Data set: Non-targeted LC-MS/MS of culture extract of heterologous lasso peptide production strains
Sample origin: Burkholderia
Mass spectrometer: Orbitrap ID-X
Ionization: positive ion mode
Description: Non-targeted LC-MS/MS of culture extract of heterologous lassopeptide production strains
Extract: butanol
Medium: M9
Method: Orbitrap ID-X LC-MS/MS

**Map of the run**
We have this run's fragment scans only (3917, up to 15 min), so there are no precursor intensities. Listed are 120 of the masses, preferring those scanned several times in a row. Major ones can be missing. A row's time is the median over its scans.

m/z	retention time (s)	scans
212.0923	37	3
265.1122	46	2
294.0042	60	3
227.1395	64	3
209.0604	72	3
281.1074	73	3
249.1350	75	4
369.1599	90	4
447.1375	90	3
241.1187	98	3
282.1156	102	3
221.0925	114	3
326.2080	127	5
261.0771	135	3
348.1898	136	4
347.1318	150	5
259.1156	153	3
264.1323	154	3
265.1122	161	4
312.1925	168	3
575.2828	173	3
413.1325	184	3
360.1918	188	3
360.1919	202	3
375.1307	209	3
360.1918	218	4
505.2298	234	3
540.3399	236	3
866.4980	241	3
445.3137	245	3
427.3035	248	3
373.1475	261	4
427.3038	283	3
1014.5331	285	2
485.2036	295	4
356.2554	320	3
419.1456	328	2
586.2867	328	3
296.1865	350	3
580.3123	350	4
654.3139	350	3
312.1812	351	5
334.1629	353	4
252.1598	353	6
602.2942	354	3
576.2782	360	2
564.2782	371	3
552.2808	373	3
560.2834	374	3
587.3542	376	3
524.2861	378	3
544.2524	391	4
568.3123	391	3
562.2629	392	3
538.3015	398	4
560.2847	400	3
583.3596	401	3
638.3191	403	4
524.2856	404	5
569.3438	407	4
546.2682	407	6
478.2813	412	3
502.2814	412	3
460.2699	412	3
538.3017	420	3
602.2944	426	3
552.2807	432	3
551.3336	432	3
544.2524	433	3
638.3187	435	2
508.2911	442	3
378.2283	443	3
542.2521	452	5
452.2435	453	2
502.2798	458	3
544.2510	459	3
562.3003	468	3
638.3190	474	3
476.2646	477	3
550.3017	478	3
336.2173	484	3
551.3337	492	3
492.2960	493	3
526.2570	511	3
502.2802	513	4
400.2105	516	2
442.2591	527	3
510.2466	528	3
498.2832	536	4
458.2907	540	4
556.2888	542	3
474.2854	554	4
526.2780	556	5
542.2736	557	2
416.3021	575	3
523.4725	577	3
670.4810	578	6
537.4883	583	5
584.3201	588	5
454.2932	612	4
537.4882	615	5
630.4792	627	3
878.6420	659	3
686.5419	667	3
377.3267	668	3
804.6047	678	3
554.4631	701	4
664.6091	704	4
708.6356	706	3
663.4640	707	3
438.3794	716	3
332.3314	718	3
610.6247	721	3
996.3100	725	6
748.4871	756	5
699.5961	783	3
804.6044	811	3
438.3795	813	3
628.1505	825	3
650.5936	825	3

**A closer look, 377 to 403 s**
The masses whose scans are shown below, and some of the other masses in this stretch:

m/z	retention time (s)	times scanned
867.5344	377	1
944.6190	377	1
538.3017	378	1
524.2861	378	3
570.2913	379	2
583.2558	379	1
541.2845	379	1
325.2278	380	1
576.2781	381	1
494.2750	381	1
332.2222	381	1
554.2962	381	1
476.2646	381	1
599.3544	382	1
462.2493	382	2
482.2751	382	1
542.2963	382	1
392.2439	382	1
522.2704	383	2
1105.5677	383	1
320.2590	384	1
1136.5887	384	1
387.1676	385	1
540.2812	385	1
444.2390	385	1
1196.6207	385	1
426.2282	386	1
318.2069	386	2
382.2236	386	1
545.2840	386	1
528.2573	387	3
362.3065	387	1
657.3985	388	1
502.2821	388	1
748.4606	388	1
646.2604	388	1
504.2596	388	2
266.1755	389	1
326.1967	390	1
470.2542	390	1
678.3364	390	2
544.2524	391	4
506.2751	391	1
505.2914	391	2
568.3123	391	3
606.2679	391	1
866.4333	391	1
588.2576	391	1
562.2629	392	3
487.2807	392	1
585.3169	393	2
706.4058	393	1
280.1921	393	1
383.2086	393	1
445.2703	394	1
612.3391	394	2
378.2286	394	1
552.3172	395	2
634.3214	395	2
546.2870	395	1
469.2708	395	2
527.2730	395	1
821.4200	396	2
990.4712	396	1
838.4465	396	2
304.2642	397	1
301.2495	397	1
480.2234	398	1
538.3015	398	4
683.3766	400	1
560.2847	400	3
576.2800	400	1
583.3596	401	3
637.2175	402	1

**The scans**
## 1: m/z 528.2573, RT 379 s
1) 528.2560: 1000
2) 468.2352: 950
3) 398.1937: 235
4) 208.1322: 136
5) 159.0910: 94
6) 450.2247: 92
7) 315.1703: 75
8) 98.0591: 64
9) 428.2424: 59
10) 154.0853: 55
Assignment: C27H39NNaO8+; most likely C27H39NO8 as [M+Na]+. No structure assigned. Likely class: Fatty Acyls.
Structure candidates for C27H39NO8 [M+Na]+, most likely first: CC(=O)OC(C)C=CC(=O)NC1CC(C)C(CC=C(C)C=CC2OC(C)(O)CC3(CO3)C2=O)OC1C (in silico) (0.14) | CC(=O)OC(C)C=CC(=O)NC1CC(C)C(CC=C(C)C=CC2OC(CC=O)CC3(CO3)O2)OC1C (0.05) | CC(=O)OC(C)C=CC(=O)NC1CC(C)C(CC=C(C)C=CC2OC(C)=C(O)C3(CO3)C2O)OC1C (in silico) (0.03) | something else (0.78)
Fragment ions: 98.0591 C5H8NO+ | 154.0853 C8H12NO2+ | 208.1322 C12H18NO2+ | 398.1937 C21H29NNaO5+ | 450.2247 C25H33NNaO5+ (loss of C2H6O3) | 468.2352 C25H35NNaO6+ (loss of C2H4O2) | 528.2560 C27H39NNaO8+ precursor

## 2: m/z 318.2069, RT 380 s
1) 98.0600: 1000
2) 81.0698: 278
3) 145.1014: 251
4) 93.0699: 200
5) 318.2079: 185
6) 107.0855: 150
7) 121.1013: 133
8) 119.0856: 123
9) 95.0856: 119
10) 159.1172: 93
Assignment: Ion formula C19H28NO3+; adduct and structure open. Possibly formed in the source.
Fragment ions: 81.0698 C6H9+ | 93.0699 C7H9+ | 95.0856 C7H11+ | 98.0600 C5H8NO+ | 107.0855 C8H11+ | 119.0856 C9H11+ | 121.1013 C9H13+ | 145.1014 C11H13+ | 159.1172 C12H15+ | 318.2079 C19H28NO3+ precursor

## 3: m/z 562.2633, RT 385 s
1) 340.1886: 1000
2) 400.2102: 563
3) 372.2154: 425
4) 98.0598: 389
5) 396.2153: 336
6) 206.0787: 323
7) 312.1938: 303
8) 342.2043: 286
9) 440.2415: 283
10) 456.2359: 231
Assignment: C27H41NNaO10+; most likely C27H41NO10 as [M+Na]+. No structure assigned.
Fragment ions: 98.0598 C5H8NO+ | 206.0787 C9H13NNaO3+ | 312.1938 C18H27NNaO2+ | 340.1886 C19H27NNaO3+ | 342.2043 C19H29NNaO3+ | 400.2102 C21H31NNaO5+

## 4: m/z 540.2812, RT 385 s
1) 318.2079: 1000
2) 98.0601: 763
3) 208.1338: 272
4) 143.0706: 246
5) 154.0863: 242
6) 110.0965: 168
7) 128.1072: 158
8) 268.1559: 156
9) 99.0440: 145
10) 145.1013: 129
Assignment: Ion formula probably C27H42NO10+.
Fragment ions: 98.0601 C5H8NO+ | 99.0440 C5H7O2+ | 110.0965 C7H12N+ | 128.1072 C7H14NO+ | 143.0706 C7H11O3+ | 145.1013 C11H13+ | 154.0863 C8H12NO2+ | 208.1338 C12H18NO2+

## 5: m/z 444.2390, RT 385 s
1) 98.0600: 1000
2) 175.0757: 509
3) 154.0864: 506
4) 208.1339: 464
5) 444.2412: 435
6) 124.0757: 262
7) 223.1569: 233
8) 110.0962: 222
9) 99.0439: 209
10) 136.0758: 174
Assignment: Ion formula C25H34NO6+; adduct and structure open.
Fragment ions: 98.0600 C5H8NO+ | 99.0439 C5H7O2+ | 110.0962 C7H12N+ | 124.0757 C7H10NO+ | 136.0758 C8H10NO+ | 154.0864 C8H12NO2+ | 175.0757 C11H11O2+ | 208.1339 C12H18NO2+ | 223.1569 C13H21NO2+• | 444.2412 C25H34NO6+ precursor

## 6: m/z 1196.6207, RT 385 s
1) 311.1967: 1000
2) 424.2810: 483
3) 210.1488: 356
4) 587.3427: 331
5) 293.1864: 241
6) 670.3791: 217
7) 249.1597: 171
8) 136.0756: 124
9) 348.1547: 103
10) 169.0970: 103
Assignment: Fragments with one fitting formula: 169.0970 C8H13N2O2+, 136.0756 C8H10NO+. No confident formula. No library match.

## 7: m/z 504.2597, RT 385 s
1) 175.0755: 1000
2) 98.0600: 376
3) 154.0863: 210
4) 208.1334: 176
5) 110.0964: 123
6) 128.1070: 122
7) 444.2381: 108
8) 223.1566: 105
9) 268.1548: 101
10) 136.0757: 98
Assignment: Ion formula C27H38NO8+; adduct and structure open.
Fragment ions: 98.0600 C5H8NO+ | 110.0964 C7H12N+ | 128.1070 C7H14NO+ | 136.0757 C8H10NO+ | 154.0863 C8H12NO2+ | 175.0755 C11H11O2+ | 208.1334 C12H18NO2+ | 223.1566 C13H21NO2+• | 268.1548 C14H22NO4+ | 444.2381 C25H34NO6+ (loss of C2H4O2)

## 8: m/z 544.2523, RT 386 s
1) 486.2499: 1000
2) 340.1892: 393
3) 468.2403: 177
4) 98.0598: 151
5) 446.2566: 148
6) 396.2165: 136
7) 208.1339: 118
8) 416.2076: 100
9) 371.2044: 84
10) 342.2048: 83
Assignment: C27H39NNaO9+; most likely C27H39NO9 as [M+Na]+. No structure assigned.
Fragment ions: 98.0598 C5H8NO+ | 208.1339 C12H18NO2+ | 371.2044 C17H32NaO7+ | 396.2165 C24H30NO4+ | 416.2076 C23H30NO6+ | 486.2499 C27H36NO7+

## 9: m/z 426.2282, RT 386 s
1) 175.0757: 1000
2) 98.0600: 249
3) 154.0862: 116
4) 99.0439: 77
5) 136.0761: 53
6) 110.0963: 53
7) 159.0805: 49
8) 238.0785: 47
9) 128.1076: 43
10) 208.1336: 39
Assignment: Ion formula probably C25H32NO5+.
Fragment ions: 98.0600 C5H8NO+ | 99.0439 C5H7O2+ | 110.0963 C7H12N+ | 128.1076 C7H14NO+ | 136.0761 C8H10NO+ | 154.0862 C8H12NO2+ | 159.0805 C11H11O+ | 175.0757 C11H11O2+

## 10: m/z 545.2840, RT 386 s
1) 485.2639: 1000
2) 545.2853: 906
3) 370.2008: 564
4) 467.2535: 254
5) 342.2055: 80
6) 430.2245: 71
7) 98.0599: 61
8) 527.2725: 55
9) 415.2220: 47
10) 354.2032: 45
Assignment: Ion formula C27H42N2NaO8+; adduct and structure open. This ion alone may not settle the call.
Fragment ions: 98.0599 C5H8NO+ | 342.2055 C21H28NO3+ | 354.2032 C20H29NNaO3+ | 370.2008 C22H28NO4+ | 527.2725 C27H40N2NaO7+ (loss of H2O) | 545.2853 C27H42N2NaO8+ precursor

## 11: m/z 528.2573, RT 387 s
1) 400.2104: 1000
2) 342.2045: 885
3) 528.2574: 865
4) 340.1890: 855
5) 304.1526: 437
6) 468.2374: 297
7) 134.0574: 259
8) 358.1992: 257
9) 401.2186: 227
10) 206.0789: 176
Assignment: C27H39NNaO8+; most likely C27H39NO8 as [M+Na]+. No structure assigned.
Fragment ions: 134.0574 C6H9NNaO+ | 206.0789 C9H13NNaO3+ | 304.1526 C15H23NNaO4+ | 340.1890 C19H27NNaO3+ | 342.2045 C19H29NNaO3+ | 358.1992 C19H29NNaO4+ | 401.2186 C20H33O8+ | 528.2574 C27H39NNaO8+ precursor

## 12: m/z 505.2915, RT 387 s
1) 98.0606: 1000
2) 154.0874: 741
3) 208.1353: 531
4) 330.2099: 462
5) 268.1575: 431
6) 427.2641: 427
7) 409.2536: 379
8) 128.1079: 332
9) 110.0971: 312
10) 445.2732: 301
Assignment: Ion formula probably C27H41N2O7+. This ion alone may not settle the call.

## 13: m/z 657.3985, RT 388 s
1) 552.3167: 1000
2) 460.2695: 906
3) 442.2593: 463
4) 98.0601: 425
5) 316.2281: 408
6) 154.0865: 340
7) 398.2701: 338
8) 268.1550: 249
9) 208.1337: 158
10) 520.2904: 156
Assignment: Fragments with one fitting formula: 154.0865 C8H12NO2+, 98.0601 C5H8NO+. No confident formula. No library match.

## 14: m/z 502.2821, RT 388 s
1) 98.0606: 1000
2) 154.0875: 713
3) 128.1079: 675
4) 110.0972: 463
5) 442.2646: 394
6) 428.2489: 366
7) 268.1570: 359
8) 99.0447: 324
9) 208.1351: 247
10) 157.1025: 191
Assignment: Fragments with one fitting formula: 99.0447 C5H7O2+, 98.0606 C5H8NO+. No confident formula. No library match.

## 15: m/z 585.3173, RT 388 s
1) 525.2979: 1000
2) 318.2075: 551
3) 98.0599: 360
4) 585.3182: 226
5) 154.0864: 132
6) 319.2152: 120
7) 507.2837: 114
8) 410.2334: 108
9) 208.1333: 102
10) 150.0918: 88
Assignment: [M+H]+ of C32H44N2O8; a weak lead is CC(=O)OC(C)C=CC(=O)NC1CC(C)C(CC=C(C)C=CC2OC(CC(=O)NC3=CC=C3)CC3(CO3)C2O)OC1C or something close to it.
Fragment ions: 98.0599 C5H8NO+ | 150.0918 C9H12NO+ | 154.0864 C8H12NO2+ | 208.1333 C12H18NO2+ | 318.2075 C19H28NO3+ | 319.2152 C22H27N2+ | 410.2334 C25H32NO4+ | 507.2837 C30H39N2O5+ (loss of C2H6O3) | 525.2979 C30H41N2O6+ (loss of C2H4O2) | 585.3182 C32H45N2O8+ precursor

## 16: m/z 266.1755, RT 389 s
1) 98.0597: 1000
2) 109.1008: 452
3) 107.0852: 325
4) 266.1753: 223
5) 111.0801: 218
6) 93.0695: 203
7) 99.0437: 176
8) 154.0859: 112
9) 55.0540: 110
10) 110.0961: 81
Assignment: Ion formula C15H24NO3+; adduct and structure open.
Fragment ions: 55.0540 C4H7+ | 93.0695 C7H9+ | 98.0597 C5H8NO+ | 99.0437 C5H7O2+ | 107.0852 C8H11+ | 109.1008 C8H13+ | 110.0961 C7H12N+ | 111.0801 C7H11O+ | 154.0859 C8H12NO2+ | 266.1753 C15H24NO3+ precursor

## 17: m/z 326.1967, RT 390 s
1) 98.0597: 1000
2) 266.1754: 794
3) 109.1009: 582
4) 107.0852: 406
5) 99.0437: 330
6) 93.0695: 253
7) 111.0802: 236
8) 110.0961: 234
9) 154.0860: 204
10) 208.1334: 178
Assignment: Ion formula C17H28NO5+; adduct and structure open.
Fragment ions: 93.0695 C7H9+ | 98.0597 C5H8NO+ | 99.0437 C5H7O2+ | 107.0852 C8H11+ | 109.1009 C8H13+ | 110.0961 C7H12N+ | 111.0802 C7H11O+ | 154.0860 C8H12NO2+ | 208.1334 C12H18NO2+ | 266.1754 C15H24NO3+ (loss of C2H4O2)

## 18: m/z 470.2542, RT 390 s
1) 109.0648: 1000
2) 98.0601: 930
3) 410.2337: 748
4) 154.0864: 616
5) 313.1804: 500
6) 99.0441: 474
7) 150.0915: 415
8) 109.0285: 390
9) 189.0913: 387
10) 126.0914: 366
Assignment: Ion formula C27H36NO6+; adduct and structure open.
Fragment ions: 98.0601 C5H8NO+ | 99.0441 C5H7O2+ | 109.0285 C6H5O2+ | 109.0648 C7H9O+ | 126.0914 C7H12NO+ | 150.0915 C9H12NO+ | 154.0864 C8H12NO2+ | 189.0913 C12H13O2+ | 313.1804 C20H25O3+ | 410.2337 C25H32NO4+ (loss of C2H4O2)

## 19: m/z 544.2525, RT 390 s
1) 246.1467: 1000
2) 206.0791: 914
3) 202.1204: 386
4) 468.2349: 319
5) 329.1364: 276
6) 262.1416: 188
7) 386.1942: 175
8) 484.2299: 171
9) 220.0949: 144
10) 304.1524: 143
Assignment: Ion formula probably C27H39NNaO9+.
Fragment ions: 202.1204 C11H17NNaO+ | 206.0791 C9H13NNaO3+ | 220.0949 C10H15NNaO3+ | 246.1467 C13H21NNaO2+ | 262.1416 C13H21NNaO3+ | 304.1524 C15H23NNaO4+ | 329.1364 C17H22NaO5+ | 386.1942 C20H29NNaO5+ | 468.2349 C25H35NNaO6+ (loss of C2H4O3) | 484.2299 C25H35NNaO7+ (loss of C2H4O2)

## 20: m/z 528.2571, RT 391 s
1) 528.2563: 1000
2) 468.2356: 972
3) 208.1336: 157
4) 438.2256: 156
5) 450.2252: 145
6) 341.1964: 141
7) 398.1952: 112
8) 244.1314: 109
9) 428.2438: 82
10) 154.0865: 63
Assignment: C27H39NNaO8+; most likely C27H39NO8 as [M+Na]+. No structure assigned.
Fragment ions: 154.0865 C8H12NO2+ | 208.1336 C12H18NO2+ | 244.1314 C13H19NNaO2+ | 341.1964 C18H29O6+ | 428.2438 C25H34NO5+ | 450.2252 C25H33NNaO5+ (loss of C2H6O3) | 468.2356 C25H35NNaO6+ (loss of C2H4O2) | 528.2563 C27H39NNaO8+ precursor

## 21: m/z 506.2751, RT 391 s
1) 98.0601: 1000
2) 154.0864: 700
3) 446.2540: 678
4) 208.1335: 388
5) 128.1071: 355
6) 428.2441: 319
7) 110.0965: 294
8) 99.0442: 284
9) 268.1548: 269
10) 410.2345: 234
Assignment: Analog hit: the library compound | CC(=O)OC(C)C=CC(=O)NC1CC(C)C(CC=C(C)C=CC2OC(C)(O)CC3(CO3)C2O)OC1C | [M+H-H2O]+ | delta +15.9949 | +O. That gives C27H40NO8+. Treat the relationship as a lead only.
Fragment ions: 98.0601 C5H8NO+ | 99.0442 C5H7O2+ | 110.0965 C7H12N+ | 128.1071 C7H14NO+ | 154.0864 C8H12NO2+ | 208.1335 C12H18NO2+ | 268.1548 C14H22NO4+ | 428.2441 C25H34NO5+ (loss of C2H6O3) | 446.2540 C25H36NO6+ (loss of C2H4O2)

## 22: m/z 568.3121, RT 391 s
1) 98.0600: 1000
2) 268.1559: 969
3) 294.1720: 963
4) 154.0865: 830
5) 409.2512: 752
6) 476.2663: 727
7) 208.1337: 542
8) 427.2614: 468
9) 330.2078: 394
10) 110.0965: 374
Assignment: C29H46NO10+; most likely C29H45NO10 as [M+H]+. No structure assigned.
Fragment ions: 98.0600 C5H8NO+ | 110.0965 C7H12N+ | 154.0865 C8H12NO2+ | 208.1337 C12H18NO2+ | 330.2078 C20H28NO3+ | 476.2663 C26H38NO7+ (loss of C3H8O3)

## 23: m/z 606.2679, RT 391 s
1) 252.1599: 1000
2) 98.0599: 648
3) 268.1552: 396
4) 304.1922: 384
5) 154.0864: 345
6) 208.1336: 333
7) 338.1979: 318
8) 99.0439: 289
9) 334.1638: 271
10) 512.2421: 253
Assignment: Comes out with scan 22, and together they fit one molecule, C29H45NO10, as [M+H]+ there and [M+K]+ here. That would make the ion C29H45KNO10+.
Fragment ions: 98.0599 C5H8NO+ | 99.0439 C5H7O2+ | 154.0864 C8H12NO2+ | 208.1336 C12H18NO2+ | 252.1599 C14H22NO3+ | 268.1552 C14H22NO4+ | 512.2421 C27H39KNO6+ (loss of C2H6O4)

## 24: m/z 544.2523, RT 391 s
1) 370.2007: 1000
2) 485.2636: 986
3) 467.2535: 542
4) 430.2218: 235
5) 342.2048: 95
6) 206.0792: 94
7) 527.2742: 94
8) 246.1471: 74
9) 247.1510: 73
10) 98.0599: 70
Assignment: Ion formula probably C27H39NNaO9+. A better scan would help confirm this.

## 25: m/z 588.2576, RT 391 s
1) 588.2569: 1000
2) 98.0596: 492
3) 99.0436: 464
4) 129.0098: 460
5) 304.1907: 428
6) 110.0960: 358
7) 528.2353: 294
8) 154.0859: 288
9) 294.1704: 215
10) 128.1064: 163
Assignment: Ion formula C28H43ClNO10+; adduct and structure open.
Fragment ions: 98.0596 C5H8NO+ | 99.0436 C5H7O2+ | 110.0960 C7H12N+ | 128.1064 C7H14NO+ | 129.0098 C6H6ClO+ | 154.0859 C8H12NO2+ | 294.1704 C16H24NO4+ | 304.1907 C18H26NO3+ | 528.2353 C26H39ClNO8+ (loss of C2H4O2) | 588.2569 C28H43ClNO10+ precursor

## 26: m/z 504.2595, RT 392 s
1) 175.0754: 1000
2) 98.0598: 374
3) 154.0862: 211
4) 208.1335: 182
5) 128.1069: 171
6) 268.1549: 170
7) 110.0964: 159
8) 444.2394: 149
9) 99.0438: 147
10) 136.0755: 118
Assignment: Ion formula C27H38NO8+; adduct and structure open.
Fragment ions: 98.0598 C5H8NO+ | 99.0438 C5H7O2+ | 110.0964 C7H12N+ | 128.1069 C7H14NO+ | 136.0755 C8H10NO+ | 154.0862 C8H12NO2+ | 175.0754 C11H11O2+ | 208.1335 C12H18NO2+ | 268.1549 C14H22NO4+ | 444.2394 C25H34NO6+ (loss of C2H4O2)

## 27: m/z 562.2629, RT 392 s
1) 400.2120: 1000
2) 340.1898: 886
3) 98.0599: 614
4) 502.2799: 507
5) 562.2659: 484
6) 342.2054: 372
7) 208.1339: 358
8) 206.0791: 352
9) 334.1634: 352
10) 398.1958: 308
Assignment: C27H41NNaO10+; most likely C27H41NO10 as [M+Na]+. No structure assigned. A better scan would help confirm this.
Fragment ions: 98.0599 C5H8NO+ | 206.0791 C9H13NNaO3+ | 208.1339 C12H18NO2+ | 400.2120 C23H30NO5+ | 562.2659 C27H41NNaO10+ precursor

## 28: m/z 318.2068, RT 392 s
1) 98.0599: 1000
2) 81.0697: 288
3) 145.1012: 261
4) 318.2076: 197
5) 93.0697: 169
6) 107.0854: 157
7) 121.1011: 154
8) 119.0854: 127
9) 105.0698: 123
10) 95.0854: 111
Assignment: Ion formula C19H28NO3+; adduct and structure open.
Fragment ions: 81.0697 C6H9+ | 93.0697 C7H9+ | 95.0854 C7H11+ | 98.0599 C5H8NO+ | 105.0698 C8H9+ | 107.0854 C8H11+ | 119.0854 C9H11+ | 121.1011 C9H13+ | 145.1012 C11H13+ | 318.2076 C19H28NO3+ precursor

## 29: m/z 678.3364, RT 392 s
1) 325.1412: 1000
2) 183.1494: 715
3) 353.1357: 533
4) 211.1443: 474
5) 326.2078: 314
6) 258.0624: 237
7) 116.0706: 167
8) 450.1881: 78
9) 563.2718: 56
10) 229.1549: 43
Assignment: Fragments with one fitting formula: 116.0706 C5H10NO2+. Ranked ion formulas (unconfirmed): C35H49N3NaO9+, score 0.18. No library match.

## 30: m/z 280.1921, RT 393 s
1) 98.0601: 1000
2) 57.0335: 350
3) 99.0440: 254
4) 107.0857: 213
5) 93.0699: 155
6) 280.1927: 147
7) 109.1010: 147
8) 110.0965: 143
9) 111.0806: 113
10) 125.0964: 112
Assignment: Ion formula C16H26NO3+; adduct and structure open.
Fragment ions: 57.0335 C3H5O+ | 93.0699 C7H9+ | 98.0601 C5H8NO+ | 99.0440 C5H7O2+ | 107.0857 C8H11+ | 109.1010 C8H13+ | 110.0965 C7H12N+ | 111.0806 C7H11O+ | 125.0964 C8H13O+ | 280.1927 C16H26NO3+ precursor

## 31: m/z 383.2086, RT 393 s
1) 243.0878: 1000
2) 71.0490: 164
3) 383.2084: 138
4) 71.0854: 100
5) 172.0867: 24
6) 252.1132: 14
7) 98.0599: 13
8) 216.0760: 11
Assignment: Ranked ion formulas (unconfirmed): C21H27N4O3+, score 0.74. Top candidate: [M+H]+ of C21H26N4O3. Under C21H27N4O3+: assigned product ions: 243.0878 C12H11N4O2+, 71.0854 C5H11+, 71.0490 C4H7O+. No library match.

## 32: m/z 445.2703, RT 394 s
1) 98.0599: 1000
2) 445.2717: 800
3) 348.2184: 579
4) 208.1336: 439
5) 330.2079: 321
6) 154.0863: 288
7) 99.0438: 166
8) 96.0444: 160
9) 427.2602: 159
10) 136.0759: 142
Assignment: Ion formula probably C25H37N2O5+.
Fragment ions: 96.0444 C5H6NO+ | 98.0599 C5H8NO+ | 99.0438 C5H7O2+ | 136.0759 C8H10NO+ | 154.0863 C8H12NO2+ | 208.1336 C12H18NO2+ | 330.2079 C23H26N2+• | 348.2184 C20H30NO4+ (loss of C5H7NO) | 427.2602 C25H35N2O4+ (loss of H2O) | 445.2717 C25H37N2O5+ precursor

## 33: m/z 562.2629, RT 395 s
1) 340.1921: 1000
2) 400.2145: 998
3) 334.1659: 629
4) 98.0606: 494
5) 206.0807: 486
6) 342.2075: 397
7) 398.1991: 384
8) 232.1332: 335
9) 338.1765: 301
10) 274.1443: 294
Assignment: C27H41NNaO10+; most likely C27H41NO10 as [M+Na]+. No structure assigned. A better scan would help confirm this.
Fragment ions: 98.0606 C5H8NO+ | 206.0807 C11H12NO3+ | 232.1332 C14H18NO2+ | 274.1443 C16H20NO3+ | 334.1659 C18H24NO5+ | 340.1921 C21H26NO3+ | 342.2075 C21H28NO3+

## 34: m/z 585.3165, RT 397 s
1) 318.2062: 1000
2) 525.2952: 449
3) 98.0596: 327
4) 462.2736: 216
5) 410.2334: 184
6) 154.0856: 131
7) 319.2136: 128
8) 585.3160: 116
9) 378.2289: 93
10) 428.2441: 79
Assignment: C32H45N2O8+; most likely C32H44N2O8 as [M+H]+. No structure assigned.
Fragment ions: 98.0596 C5H8NO+ | 154.0856 C8H12NO2+ | 318.2062 C19H28NO3+ | 319.2136 C19H29NO3+• | 378.2289 C21H32NO5+ | 410.2334 C25H32NO4+ | 428.2441 C25H34NO5+ | 462.2736 C25H38N2O6+• | 525.2952 C30H41N2O6+ (loss of C2H4O2) | 585.3160 C32H45N2O8+ precursor

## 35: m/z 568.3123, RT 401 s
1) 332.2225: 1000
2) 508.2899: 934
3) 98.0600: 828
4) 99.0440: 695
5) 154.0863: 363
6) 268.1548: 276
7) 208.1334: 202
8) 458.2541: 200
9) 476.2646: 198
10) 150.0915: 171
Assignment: Ion formula C29H46NO10+; adduct and structure open.
Fragment ions: 98.0600 C5H8NO+ | 99.0440 C5H7O2+ | 150.0915 C9H12NO+ | 154.0863 C8H12NO2+ | 208.1334 C12H18NO2+ | 268.1548 C14H22NO4+ | 332.2225 C20H30NO3+ | 458.2541 C26H36NO6+ | 476.2646 C26H38NO7+ (loss of C3H8O3) | 508.2899 C27H42NO8+ (loss of C2H4O2)

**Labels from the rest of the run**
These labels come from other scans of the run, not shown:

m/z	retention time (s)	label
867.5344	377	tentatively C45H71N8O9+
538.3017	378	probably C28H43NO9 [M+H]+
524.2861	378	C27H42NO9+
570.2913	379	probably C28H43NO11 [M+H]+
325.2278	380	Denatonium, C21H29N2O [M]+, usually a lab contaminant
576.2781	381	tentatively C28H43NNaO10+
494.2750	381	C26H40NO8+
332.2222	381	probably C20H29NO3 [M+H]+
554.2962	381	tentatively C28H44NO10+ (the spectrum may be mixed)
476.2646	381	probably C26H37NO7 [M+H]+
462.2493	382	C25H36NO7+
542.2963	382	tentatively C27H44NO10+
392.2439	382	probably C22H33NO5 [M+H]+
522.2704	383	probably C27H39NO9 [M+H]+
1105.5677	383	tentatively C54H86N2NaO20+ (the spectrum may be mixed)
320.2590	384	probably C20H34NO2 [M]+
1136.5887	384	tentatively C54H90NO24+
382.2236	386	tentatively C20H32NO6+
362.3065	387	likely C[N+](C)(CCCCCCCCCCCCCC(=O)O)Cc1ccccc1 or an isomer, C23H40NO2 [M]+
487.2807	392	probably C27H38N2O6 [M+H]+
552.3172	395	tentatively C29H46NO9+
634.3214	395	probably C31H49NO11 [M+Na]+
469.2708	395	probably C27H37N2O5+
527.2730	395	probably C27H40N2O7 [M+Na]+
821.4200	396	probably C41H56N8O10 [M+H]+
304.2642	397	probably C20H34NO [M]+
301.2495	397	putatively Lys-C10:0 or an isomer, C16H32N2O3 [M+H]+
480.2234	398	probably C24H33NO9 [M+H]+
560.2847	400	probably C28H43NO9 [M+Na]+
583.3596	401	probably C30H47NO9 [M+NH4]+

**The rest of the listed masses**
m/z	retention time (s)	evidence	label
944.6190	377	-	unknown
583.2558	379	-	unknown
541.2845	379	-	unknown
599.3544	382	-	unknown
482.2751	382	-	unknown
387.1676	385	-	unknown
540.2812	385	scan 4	tentatively C27H42NO10+
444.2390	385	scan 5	C25H34NO6+
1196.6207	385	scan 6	unknown
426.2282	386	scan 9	tentatively C25H32NO5+
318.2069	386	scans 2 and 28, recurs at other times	C19H28NO3+ (perhaps background, or a peak's tail)
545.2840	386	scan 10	probably C27H42N2NaO8+
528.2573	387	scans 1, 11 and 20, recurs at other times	probably C27H39NO8 [M+Na]+ (perhaps background, or a peak's tail)
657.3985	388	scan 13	unknown
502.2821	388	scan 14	unknown
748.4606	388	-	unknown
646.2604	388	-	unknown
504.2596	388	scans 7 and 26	C27H38NO8+
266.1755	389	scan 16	C15H24NO3+
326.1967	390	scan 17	C17H28NO5+
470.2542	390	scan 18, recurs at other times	C27H36NO6+ (perhaps background, or a peak's tail)
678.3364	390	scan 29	unknown
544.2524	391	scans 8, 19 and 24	probably C27H39NO9 [M+Na]+
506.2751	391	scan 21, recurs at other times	C27H40NO8+ (perhaps background, or a peak's tail)
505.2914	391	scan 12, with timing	probably [M+H]+ of the molecule that gives 527.2730 (C27H40N2O7)
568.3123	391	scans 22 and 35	probably C29H45NO10 [M+H]+
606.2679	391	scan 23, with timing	probably [M+K]+ of the molecule that gives 568.3123 (C29H45NO10)
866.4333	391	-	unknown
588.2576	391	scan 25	C28H43ClNO10+
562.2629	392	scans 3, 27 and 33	probably C27H41NO10 [M+Na]+
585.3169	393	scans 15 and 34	tentatively CC(=O)OC(C)C=CC(=O)NC1CC(C)C(CC=C(C)C=CC2OC(CC(=O)NC3=CC=C3)CC3(CO3)C2O)OC1C or an isomer, C32H44N2O8 [M+H]+
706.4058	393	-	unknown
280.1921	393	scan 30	C16H26NO3+
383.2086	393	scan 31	unknown
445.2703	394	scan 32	tentatively C25H37N2O5+
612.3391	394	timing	probably [M+H]+ of the molecule that gives 634.3214 (C31H49NO11)
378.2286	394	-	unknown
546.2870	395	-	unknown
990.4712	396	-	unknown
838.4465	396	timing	probably [M+NH4]+ of the molecule that gives 821.4200 (C41H56N8O10)
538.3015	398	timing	probably [M+H]+ of the molecule that gives 560.2847 (C28H43NO9)
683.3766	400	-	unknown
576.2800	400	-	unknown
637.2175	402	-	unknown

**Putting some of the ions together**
- At 391 s, 2 masses probably come from one molecule, C29H45NO10: 568.3123 [M+H]+ and 606.2679 [M+K]+.
- At 395 s, 2 masses probably come from one molecule, C31H49NO11: 634.3214 [M+Na]+ and 612.3391 [M+H]+.
- At 395 s, 2 masses probably come from one molecule, C27H40N2O7: 527.2730 [M+Na]+ and 505.2914 [M+H]+.
- At 396 s, 2 masses probably come from one molecule, C41H56N8O10: 821.4200 [M+H]+ and 838.4465 [M+NH4]+.
- At 400 s, 2 masses probably come from one molecule, C28H43NO9: 560.2847 [M+Na]+ and 538.3015 [M+H]+.